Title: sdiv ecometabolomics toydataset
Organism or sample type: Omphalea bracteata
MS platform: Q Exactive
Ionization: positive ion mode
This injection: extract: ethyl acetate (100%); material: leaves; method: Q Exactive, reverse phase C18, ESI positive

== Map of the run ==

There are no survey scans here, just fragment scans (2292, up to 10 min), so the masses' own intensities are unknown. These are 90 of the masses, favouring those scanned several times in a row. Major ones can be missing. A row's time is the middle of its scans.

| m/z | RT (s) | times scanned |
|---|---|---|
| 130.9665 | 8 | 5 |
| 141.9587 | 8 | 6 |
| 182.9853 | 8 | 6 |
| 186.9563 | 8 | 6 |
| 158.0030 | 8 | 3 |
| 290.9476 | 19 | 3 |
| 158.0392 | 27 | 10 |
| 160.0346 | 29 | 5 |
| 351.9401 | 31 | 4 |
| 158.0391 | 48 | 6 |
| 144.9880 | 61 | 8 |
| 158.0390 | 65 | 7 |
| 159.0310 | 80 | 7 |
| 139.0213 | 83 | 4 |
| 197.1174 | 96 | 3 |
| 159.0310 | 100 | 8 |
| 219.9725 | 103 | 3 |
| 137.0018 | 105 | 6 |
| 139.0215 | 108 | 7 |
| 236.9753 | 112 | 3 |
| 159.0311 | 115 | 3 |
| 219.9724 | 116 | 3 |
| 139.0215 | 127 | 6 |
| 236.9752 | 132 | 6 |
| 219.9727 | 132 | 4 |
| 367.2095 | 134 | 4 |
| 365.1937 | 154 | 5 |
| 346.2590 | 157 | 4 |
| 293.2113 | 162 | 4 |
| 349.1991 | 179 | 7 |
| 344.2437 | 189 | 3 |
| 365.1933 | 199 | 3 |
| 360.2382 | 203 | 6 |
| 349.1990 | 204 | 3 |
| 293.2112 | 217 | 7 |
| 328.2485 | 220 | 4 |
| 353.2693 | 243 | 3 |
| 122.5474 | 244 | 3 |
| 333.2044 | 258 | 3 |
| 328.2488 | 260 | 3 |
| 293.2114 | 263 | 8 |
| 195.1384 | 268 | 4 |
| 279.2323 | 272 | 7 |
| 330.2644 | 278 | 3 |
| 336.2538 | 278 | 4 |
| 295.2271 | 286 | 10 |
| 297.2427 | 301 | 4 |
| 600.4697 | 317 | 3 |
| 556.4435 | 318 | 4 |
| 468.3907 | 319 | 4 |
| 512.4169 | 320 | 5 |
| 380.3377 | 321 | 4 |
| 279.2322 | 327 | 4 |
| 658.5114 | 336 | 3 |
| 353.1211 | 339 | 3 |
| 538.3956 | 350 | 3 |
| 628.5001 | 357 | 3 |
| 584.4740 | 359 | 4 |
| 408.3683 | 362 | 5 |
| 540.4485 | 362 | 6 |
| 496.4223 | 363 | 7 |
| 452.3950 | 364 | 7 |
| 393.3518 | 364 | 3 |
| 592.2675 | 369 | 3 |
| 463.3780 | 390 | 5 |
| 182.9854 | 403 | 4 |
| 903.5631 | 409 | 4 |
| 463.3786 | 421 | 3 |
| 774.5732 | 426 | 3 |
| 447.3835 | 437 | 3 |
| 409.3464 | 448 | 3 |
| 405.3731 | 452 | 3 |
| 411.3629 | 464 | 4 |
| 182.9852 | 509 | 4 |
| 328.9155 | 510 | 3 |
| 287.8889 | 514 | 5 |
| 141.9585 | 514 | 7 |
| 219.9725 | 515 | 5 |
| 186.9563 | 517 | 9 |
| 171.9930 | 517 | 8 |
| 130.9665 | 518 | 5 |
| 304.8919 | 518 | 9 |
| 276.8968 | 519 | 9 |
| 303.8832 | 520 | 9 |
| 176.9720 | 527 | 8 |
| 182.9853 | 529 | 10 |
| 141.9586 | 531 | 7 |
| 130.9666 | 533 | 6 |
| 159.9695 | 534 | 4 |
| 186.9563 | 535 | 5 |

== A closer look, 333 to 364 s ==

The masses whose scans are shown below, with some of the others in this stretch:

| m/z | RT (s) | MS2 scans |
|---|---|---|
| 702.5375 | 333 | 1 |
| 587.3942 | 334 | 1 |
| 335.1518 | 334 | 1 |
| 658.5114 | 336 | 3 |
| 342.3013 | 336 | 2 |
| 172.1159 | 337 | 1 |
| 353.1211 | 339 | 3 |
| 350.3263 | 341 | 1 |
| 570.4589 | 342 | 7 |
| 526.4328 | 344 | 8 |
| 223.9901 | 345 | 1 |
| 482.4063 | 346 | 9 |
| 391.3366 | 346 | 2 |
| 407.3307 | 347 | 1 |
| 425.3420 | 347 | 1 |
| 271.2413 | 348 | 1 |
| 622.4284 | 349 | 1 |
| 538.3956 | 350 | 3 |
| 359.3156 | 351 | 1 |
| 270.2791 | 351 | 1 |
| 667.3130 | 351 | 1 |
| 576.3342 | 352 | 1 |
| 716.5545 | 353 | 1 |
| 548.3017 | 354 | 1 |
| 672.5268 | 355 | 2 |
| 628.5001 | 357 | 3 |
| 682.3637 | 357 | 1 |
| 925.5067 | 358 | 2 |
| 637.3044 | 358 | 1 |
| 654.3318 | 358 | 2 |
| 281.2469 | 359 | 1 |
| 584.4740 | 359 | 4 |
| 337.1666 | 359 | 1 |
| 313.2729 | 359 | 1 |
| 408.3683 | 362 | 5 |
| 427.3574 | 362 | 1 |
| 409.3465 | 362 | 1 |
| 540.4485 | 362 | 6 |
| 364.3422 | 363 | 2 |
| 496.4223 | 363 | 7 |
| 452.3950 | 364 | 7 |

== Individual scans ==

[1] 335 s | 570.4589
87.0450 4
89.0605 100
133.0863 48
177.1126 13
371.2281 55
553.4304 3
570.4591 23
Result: C29H64NO9+; most likely C29H60O9 as [M+NH4]+. No structure assigned. Class: Organooxygen compounds.
Fragment ions:
  570.4591 = C29H64NO9+ precursor
  371.2281 = C16H35O9+
  177.1126 = C8H17O4+
  133.0863 = C6H13O3+
  89.0605 = C4H9O2+
Chance of each structure for C29H60O9 [M+NH4]+:
  CCCCCCCCCCCC(C)OCCOCCOCCOCCOCCOCCOCCOCCO, p=26%
  CCCCCCCCCCCCCOCCOCCOCCOCCOCCOCCOCCOCCO, p=14%
  CCCCCCCCCCC(CC)OCCOCCOCCOCCOCCOCCOCCOCCO (in silico), p=4%
  CCCCCCC(CCCCCC)OCCOCCOCCOCCOCCOCCOCCOCCO (in silico), p=3%
  none of these, p=53%

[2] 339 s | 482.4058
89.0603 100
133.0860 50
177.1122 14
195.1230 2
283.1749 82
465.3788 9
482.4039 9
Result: C25H56NO7+; most likely C25H52O7 as [M+NH4]+. No structure assigned. Class: Organooxygen compounds.
Fragment ions:
  482.4039 = C25H56NO7+ precursor
  465.3788 = C25H53O7+
  283.1749 = C12H27O7+
Chance of each structure for C25H52O7 [M+NH4]+:
  CCCCCCCCCCCCCOCCOCCOCCOCCOCCOCCO, p=28%
  CCCCCCCCCCCC(C)OCCOCCOCCOCCOCCOCCO (in silico), p=6%
  none of these, p=66%

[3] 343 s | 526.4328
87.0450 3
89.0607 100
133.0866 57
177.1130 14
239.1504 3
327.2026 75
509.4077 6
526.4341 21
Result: C27H60NO8+; most likely C27H56O8 as [M+NH4]+. No structure assigned. Class: Organooxygen compounds.
Fragment ions:
  526.4341 = C27H60NO8+ precursor
  509.4077 = C27H57O8+
  327.2026 = C14H31O8+
Chance of each structure for C27H56O8 [M+NH4]+:
  CCCCCCCCCCCCCOCCOCCOCCOCCOCCOCCOCCO, p=19%
  CCCCCCCCCCCC(C)OCCOCCOCCOCCOCCOCCOCCO (in silico), p=10%
  none of these, p=71%

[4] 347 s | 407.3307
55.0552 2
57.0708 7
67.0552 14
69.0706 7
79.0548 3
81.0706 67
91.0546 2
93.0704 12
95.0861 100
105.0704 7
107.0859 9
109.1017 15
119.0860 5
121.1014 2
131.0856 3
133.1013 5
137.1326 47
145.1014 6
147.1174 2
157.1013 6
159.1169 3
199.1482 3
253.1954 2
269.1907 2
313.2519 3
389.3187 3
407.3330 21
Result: Best ion formula, uncertain: C29H43O+. May be an in-source fragment.
Fragment ions:
  407.3330 = C29H43O+ precursor
  157.1013 = C12H13+
  145.1014 = C11H13+
  137.1326 = C10H17+
  133.1013 = C10H13+
  119.0860 = C9H11+
  109.1017 = C8H13+
  107.0859 = C8H11+
  105.0704 = C8H9+
  95.0861 = C7H11+
  93.0704 = C7H9+
  81.0706 = C6H9+
  69.0706 = C5H9+
  67.0552 = C5H7+
  57.0708 = C4H9+

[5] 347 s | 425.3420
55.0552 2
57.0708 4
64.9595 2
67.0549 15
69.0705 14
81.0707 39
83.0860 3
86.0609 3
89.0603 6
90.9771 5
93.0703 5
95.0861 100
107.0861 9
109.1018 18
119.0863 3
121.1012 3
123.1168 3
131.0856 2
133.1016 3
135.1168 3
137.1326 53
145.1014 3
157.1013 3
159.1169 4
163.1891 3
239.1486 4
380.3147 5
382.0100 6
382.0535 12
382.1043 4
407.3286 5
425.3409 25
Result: Ion formula C29H45O2+; adduct and structure open.
Fragment ions:
  425.3409 = C29H45O2+ precursor
  137.1326 = C10H17+
  109.1018 = C8H13+
  107.0861 = C8H11+
  95.0861 = C7H11+
  93.0703 = C7H9+
  81.0707 = C6H9+
  69.0705 = C5H9+
  67.0549 = C5H7+
  57.0708 = C4H9+

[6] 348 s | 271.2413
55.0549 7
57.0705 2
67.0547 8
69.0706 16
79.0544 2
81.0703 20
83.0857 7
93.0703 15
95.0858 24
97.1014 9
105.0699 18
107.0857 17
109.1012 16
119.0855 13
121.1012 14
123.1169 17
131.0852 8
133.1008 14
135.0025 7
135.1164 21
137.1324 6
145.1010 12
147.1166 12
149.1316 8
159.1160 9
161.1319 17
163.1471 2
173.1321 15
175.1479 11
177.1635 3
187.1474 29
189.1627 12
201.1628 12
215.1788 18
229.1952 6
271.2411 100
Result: Mass differences fit C3H6 to 229.1952, C4H8 to 215.1788. Small ions: 147.1166 C11H15+, 145.1010 C11H13+, 137.1324 C10H17+, 123.1169 C9H15+, 121.1012 C9H13+, 119.0855 C9H11+, 109.1012 C8H13+, 107.0857 C8H11+, 105.0699 C8H9+, 97.1014 C7H13+, 95.0858 C7H11+, 93.0703 C7H9+, 83.0857 C6H11+, 81.0703 C6H9+, 79.0544 C6H7+, 69.0706 C5H9+, 67.0547 C5H7+, 57.0705 C4H9+, 55.0549 C4H7+.

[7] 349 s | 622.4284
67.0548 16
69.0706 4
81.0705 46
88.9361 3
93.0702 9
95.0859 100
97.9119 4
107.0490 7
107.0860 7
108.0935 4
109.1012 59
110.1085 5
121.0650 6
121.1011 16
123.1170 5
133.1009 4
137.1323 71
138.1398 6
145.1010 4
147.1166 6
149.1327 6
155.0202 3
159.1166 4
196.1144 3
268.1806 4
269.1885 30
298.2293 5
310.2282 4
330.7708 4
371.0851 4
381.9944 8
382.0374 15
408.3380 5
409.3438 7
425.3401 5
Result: Small ions: 149.1327 C11H17+, 147.1166 C11H15+, 137.1323 C10H17+, 121.1011 C9H13+, 109.1012 C8H13+, 107.0860 C8H11+, 95.0859 C7H11+, 93.0702 C7H9+, 81.0705 C6H9+, 67.0548 C5H7+.

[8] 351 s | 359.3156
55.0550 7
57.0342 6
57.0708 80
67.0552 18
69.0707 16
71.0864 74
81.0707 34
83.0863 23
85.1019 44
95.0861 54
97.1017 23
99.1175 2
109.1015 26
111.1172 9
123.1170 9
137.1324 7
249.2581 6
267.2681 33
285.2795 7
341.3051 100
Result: Lipid MG 18:0 (C21H42O4, [M+H]+), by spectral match. (monoacylglycerol).
Fragment ions:
  341.3051 = C21H41O3+
  285.2795 = C18H37O2+
  267.2681 = C18H35O+
  249.2581 = C18H33+
  137.1324 = C10H17+
  123.1170 = C9H15+
  111.1172 = C8H15+
  109.1015 = C8H13+
  99.1175 = C7H15+
  97.1017 = C7H13+
  95.0861 = C7H11+
  85.1019 = C6H13+
  83.0863 = C6H11+
  81.0707 = C6H9+
  71.0864 = C5H11+
  69.0707 = C5H9+
  67.0552 = C5H7+
  57.0708 = C4H9+
  57.0342 = C3H5O+
  55.0550 = C4H7+

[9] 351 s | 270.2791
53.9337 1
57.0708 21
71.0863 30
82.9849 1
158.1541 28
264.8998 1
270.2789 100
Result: C17H36NO+; most likely C17H35NO as [M+H]+. No structure assigned.
Fragment ions:
  270.2789 = C17H36NO+ precursor
  158.1541 = C9H20NO+
  71.0863 = C5H11+
  57.0708 = C4H9+
Chance of each structure for C17H35NO [M+H]+:
  N,N-bis(2-ethylhexyl)formamide, CCCCC(CC)CN(C=O)CC(CC)CCCC, p=28%
  N,N-dioctylformamide, CCCCCCCCN(C=O)CCCCCCCC, p=6%
  N-octylnonanamide, CCCCCCCCNC(=O)CCCCCCCC, p=4%
  none of these, p=62%

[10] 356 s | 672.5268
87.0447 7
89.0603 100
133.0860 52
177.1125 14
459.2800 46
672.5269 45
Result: C34H74NO11+; most likely C34H70O11 as [M+NH4]+. No structure assigned. Class: Organooxygen compounds.
Fragment ions:
  672.5269 = C34H74NO11+ precursor
  459.2800 = C20H43O11+
  177.1125 = C8H17O4+
  133.0860 = C6H13O3+
  89.0603 = C4H9O2+
  87.0447 = C4H7O2+
Chance of each structure for C34H70O11 [M+NH4]+:
  CCCCCCCCCCCCCCOCCOCCOCCOCCOCCOCCOCCOCCOCCOCCO, p=28%
  CCCCCCCCCCCCC(C)OCCOCCOCCOCCOCCOCCOCCOCCOCCOCCO (in silico), p=5%
  none of these, p=67%

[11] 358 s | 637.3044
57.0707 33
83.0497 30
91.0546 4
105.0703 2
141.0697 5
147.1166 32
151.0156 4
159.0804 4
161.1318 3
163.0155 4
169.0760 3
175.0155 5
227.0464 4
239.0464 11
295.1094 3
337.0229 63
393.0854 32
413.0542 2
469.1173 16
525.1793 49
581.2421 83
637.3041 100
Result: Best ion formula, uncertain: C33H51O8P2+.

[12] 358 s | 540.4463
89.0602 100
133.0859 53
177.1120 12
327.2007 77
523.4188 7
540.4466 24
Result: Tentatively CCCCCCCCCCCCCCOCCOCCOCCOCCOCCOCCOCCO or a related isomer (C28H58O8, [M+NH4]+). Class: Organooxygen compounds.

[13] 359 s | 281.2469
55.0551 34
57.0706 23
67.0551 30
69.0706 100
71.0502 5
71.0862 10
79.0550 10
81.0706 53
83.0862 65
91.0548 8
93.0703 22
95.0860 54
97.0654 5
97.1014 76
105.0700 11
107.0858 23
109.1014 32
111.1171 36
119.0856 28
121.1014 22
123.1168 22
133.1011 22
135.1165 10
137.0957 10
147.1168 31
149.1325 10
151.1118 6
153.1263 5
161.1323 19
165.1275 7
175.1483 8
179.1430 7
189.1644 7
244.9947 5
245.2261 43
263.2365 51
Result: Ion formula C18H33O2+; adduct and structure open. Class: Fatty Acyls.
Fragment ions:
  179.1430 = C12H19O+
  165.1275 = C11H17O+
  151.1118 = C10H15O+
  149.1325 = C11H17+
  147.1168 = C11H15+
  137.0957 = C9H13O+
  135.1165 = C10H15+
  133.1011 = C10H13+
  123.1168 = C9H15+
  121.1014 = C9H13+
  119.0856 = C9H11+
  111.1171 = C8H15+
  109.1014 = C8H13+
  107.0858 = C8H11+
  105.0700 = C8H9+
  97.1014 = C7H13+
  97.0654 = C6H9O+
  95.0860 = C7H11+
  93.0703 = C7H9+
  91.0548 = C7H7+
  83.0862 = C6H11+
  81.0706 = C6H9+
  79.0550 = C6H7+
  71.0862 = C5H11+
  71.0502 = C4H7O+
  69.0706 = C5H9+
  67.0551 = C5H7+
  57.0706 = C4H9+
  55.0551 = C4H7+

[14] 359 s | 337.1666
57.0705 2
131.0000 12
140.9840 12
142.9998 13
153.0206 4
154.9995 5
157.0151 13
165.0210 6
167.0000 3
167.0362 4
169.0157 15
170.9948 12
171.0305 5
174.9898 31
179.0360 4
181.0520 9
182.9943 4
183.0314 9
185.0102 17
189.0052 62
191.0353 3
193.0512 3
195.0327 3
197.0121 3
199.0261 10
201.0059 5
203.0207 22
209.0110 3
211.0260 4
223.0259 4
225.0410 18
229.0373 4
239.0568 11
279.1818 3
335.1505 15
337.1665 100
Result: Reads as metal adduct ion.

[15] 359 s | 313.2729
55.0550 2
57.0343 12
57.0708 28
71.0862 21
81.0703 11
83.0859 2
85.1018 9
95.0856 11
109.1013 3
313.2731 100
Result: A weak lead: MG 16:0, C19H38O4, [M+H-H2O]+.
Fragment ions:
  313.2731 = C19H37O3+ precursor
  109.1013 = C8H13+
  95.0856 = C7H11+
  85.1018 = C6H13+
  83.0859 = C6H11+
  81.0703 = C6H9+
  71.0862 = C5H11+
  57.0708 = C4H9+
  57.0343 = C3H5O+
  55.0550 = C4H7+

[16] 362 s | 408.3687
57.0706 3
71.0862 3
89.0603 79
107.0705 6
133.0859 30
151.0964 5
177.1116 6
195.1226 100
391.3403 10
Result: Tentatively 2-[2-[2-(2-tetradecoxyethoxy)ethoxy]ethoxy]ethanol, CCCCCCCCCCCCCCOCCOCCOCCOCCO or a related isomer (C22H46O5, [M+NH4]+). Class: Organooxygen compounds.
Fragment ions:
  195.1226 = C8H19O5+
  151.0964 = C6H15O4+
  107.0705 = C4H11O3+

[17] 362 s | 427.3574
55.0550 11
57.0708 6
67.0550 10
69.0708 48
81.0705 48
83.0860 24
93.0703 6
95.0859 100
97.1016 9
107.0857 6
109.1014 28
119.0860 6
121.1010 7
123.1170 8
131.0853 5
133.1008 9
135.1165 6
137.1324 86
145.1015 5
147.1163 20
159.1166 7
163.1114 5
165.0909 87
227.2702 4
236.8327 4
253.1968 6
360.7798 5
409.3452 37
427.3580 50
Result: Best ion formula, uncertain: C29H47O2+.
Fragment ions:
  427.3580 = C29H47O2+ precursor
  253.1968 = C19H25+
  165.0909 = C10H13O2+
  159.1166 = C12H15+
  145.1015 = C11H13+
  137.1324 = C10H17+
  135.1165 = C10H15+
  133.1008 = C10H13+
  131.0853 = C10H11+
  123.1170 = C9H15+
  121.1010 = C9H13+
  119.0860 = C9H11+
  109.1014 = C8H13+
  107.0857 = C8H11+
  97.1016 = C7H13+
  95.0859 = C7H11+
  93.0703 = C7H9+
  83.0860 = C6H11+
  81.0705 = C6H9+
  69.0708 = C5H9+
  67.0550 = C5H7+
  57.0708 = C4H9+
  55.0550 = C4H7+
Chance of each structure for C29H46O2 [M+H]+:
  CC(C)=CCCC(C)=CCCC(C)CCCC1(C)CCc2c(C)c(O)c(C)c(C)c2O1, p=44%
  none of these, p=56%

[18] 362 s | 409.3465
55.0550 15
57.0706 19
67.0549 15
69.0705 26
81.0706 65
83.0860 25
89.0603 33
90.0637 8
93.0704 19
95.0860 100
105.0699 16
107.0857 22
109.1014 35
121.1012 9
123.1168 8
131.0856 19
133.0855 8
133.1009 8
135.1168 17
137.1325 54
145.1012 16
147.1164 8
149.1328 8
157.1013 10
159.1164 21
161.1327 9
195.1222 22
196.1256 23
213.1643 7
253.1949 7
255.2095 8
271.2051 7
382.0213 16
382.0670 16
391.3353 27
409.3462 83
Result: Ion formula C29H45O+; adduct and structure open. Class: Steroids and steroid derivatives.
Fragment ions:
  409.3462 = C29H45O+ precursor
  253.1949 = C19H25+
  213.1643 = C16H21+
  196.1256 = C15H16+•
  161.1327 = C12H17+
  157.1013 = C12H13+
  149.1328 = C11H17+
  145.1012 = C11H13+
  137.1325 = C10H17+
  135.1168 = C10H15+
  133.1009 = C10H13+
  131.0856 = C10H11+
  123.1168 = C9H15+
  121.1012 = C9H13+
  109.1014 = C8H13+
  107.0857 = C8H11+
  105.0699 = C8H9+
  95.0860 = C7H11+
  93.0704 = C7H9+
  83.0860 = C6H11+
  81.0706 = C6H9+
  69.0705 = C5H9+
  67.0549 = C5H7+
  57.0706 = C4H9+
  55.0550 = C4H7+

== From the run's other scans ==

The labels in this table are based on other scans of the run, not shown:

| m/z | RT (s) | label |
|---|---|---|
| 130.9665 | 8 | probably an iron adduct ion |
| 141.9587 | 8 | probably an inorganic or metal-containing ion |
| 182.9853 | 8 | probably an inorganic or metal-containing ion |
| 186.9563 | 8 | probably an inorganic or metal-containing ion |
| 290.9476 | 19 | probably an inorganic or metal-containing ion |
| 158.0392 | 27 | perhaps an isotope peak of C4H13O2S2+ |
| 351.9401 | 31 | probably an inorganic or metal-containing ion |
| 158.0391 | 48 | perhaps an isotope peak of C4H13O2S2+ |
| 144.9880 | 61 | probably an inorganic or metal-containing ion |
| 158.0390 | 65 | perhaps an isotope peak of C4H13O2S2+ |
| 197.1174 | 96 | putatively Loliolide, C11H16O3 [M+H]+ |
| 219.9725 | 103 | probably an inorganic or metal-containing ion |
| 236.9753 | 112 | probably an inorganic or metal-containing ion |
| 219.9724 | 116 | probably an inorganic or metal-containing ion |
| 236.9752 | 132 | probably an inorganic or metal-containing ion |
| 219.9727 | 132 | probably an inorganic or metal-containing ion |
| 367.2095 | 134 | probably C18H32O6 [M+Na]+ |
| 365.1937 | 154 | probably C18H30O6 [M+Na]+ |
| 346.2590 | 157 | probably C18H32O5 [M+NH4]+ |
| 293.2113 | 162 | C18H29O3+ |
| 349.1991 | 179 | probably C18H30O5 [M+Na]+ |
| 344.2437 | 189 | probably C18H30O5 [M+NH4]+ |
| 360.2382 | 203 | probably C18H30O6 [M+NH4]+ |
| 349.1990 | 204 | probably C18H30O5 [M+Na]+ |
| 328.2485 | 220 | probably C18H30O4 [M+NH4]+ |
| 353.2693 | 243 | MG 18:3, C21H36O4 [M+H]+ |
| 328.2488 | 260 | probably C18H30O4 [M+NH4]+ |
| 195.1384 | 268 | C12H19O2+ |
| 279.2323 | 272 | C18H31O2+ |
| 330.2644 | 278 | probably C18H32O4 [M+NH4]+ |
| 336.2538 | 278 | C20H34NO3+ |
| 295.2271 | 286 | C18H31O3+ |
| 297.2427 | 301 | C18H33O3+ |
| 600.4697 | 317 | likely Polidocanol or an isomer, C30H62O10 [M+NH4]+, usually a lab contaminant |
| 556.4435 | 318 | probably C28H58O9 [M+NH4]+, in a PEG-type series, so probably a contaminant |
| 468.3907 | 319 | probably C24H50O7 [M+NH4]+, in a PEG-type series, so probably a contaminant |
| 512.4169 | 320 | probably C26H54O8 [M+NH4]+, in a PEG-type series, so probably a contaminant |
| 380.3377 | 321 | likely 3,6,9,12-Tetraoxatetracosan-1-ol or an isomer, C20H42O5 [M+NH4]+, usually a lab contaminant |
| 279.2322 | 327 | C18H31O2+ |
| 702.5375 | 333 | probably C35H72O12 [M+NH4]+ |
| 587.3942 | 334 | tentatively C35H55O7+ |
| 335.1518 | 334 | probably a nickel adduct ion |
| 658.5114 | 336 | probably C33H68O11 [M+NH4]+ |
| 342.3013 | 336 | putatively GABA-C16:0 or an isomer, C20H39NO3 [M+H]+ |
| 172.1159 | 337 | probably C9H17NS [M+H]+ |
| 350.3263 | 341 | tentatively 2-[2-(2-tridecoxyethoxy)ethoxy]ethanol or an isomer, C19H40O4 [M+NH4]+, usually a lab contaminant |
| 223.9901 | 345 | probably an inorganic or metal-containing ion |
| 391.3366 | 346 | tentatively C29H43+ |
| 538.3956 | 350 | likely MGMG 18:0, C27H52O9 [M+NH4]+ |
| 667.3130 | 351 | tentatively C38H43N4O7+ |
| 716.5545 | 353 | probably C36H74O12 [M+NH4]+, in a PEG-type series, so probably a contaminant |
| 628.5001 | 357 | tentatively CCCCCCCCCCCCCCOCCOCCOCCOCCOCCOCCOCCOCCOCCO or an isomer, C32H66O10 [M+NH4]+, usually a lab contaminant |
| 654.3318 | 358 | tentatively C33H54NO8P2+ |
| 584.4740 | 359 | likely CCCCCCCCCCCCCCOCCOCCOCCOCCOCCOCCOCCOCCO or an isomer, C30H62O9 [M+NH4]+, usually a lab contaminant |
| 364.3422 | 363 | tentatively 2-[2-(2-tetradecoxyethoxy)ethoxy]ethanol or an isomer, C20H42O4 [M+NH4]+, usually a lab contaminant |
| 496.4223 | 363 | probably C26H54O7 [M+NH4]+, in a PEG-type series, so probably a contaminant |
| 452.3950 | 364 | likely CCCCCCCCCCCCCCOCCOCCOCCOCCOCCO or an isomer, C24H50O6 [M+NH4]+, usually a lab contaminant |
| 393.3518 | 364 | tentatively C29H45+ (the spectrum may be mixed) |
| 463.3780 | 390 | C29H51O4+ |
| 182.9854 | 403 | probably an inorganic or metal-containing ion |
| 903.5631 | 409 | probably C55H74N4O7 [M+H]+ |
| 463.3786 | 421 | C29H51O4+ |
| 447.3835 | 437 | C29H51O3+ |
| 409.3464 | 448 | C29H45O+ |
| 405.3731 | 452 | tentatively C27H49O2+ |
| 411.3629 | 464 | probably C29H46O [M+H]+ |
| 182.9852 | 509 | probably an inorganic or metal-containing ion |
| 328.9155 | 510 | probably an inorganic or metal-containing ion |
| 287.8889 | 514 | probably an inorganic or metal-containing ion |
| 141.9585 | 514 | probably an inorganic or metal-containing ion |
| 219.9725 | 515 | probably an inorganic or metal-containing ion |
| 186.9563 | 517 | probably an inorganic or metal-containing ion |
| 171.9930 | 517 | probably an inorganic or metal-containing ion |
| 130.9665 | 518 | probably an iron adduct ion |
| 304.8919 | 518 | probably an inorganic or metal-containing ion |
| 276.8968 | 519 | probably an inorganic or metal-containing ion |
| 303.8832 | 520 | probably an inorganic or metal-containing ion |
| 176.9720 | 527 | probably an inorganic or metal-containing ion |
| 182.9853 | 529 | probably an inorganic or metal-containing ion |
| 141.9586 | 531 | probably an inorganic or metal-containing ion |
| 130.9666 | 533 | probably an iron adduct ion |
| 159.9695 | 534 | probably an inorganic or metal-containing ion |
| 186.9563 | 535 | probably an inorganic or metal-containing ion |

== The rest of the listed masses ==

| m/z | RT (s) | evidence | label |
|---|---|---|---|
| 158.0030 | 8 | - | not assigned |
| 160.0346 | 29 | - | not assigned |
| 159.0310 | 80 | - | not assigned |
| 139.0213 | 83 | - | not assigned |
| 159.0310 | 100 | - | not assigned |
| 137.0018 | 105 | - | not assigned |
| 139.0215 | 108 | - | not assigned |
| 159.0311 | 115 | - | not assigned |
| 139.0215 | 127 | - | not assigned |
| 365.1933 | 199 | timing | probably [M+Na]+ of the molecule that gives 360.2382 (C18H30O6) |
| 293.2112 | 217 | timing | probably [M+H-H2O]+ of the molecule that gives 328.2485 (C18H30O4) |
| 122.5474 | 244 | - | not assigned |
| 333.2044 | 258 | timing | probably [M+Na]+ of the molecule that gives 328.2488 (C18H30O4) |
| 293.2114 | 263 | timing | probably [M+H-H2O]+ of the molecule that gives 328.2488 (C18H30O4) |
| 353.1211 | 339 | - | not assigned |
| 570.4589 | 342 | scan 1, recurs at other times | probably C29H60O9 [M+NH4]+ (perhaps background, or a peak's tail) |
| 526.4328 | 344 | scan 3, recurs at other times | probably C27H56O8 [M+NH4]+ (perhaps background, or a peak's tail) |
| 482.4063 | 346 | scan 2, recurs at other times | probably C25H52O7 [M+NH4]+ (perhaps background, or a peak's tail) |
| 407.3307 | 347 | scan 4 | tentatively C29H43O+ |
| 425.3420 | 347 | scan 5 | C29H45O2+ |
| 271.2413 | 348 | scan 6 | not assigned |
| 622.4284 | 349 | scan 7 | not assigned |
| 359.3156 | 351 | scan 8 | putatively MG 18:0, C21H42O4 [M+H]+ |
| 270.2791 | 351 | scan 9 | probably C17H35NO [M+H]+ |
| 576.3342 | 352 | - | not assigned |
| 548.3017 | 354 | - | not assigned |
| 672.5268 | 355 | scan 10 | probably C34H70O11 [M+NH4]+, in a PEG-type series, so probably a contaminant |
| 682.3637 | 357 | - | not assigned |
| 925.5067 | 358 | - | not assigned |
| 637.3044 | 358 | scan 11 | tentatively C33H51O8P2+ |
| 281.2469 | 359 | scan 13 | C18H33O2+ |
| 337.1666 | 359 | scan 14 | probably a metal adduct ion |
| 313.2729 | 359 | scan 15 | tentatively MG 16:0, C19H38O4 [M+H-H2O]+ |
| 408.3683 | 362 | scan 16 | tentatively 2-[2-[2-(2-tetradecoxyethoxy)ethoxy]ethoxy]ethanol or an isomer, C22H46O5 [M+NH4]+, usually a lab contaminant |
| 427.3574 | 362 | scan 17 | tentatively C29H47O2+ |
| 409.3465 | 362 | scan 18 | C29H45O+ |
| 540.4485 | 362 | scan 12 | tentatively CCCCCCCCCCCCCCOCCOCCOCCOCCOCCOCCOCCO or an isomer, C28H58O8 [M+NH4]+, usually a lab contaminant |
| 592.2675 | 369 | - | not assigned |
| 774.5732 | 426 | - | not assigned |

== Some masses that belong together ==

- At 203 s, 2 masses probably come from one molecule, C18H30O6: 360.2382 [M+NH4]+ and 365.1933 [M+Na]+.
- At 220 s, 2 masses probably come from one molecule, C18H30O4: 328.2485 [M+NH4]+ and 293.2112 [M+H-H2O]+.
- At 260 s, 3 masses probably come from one molecule, C18H30O4: 328.2488 [M+NH4]+, 333.2044 [M+Na]+ and 293.2114 [M+H-H2O]+.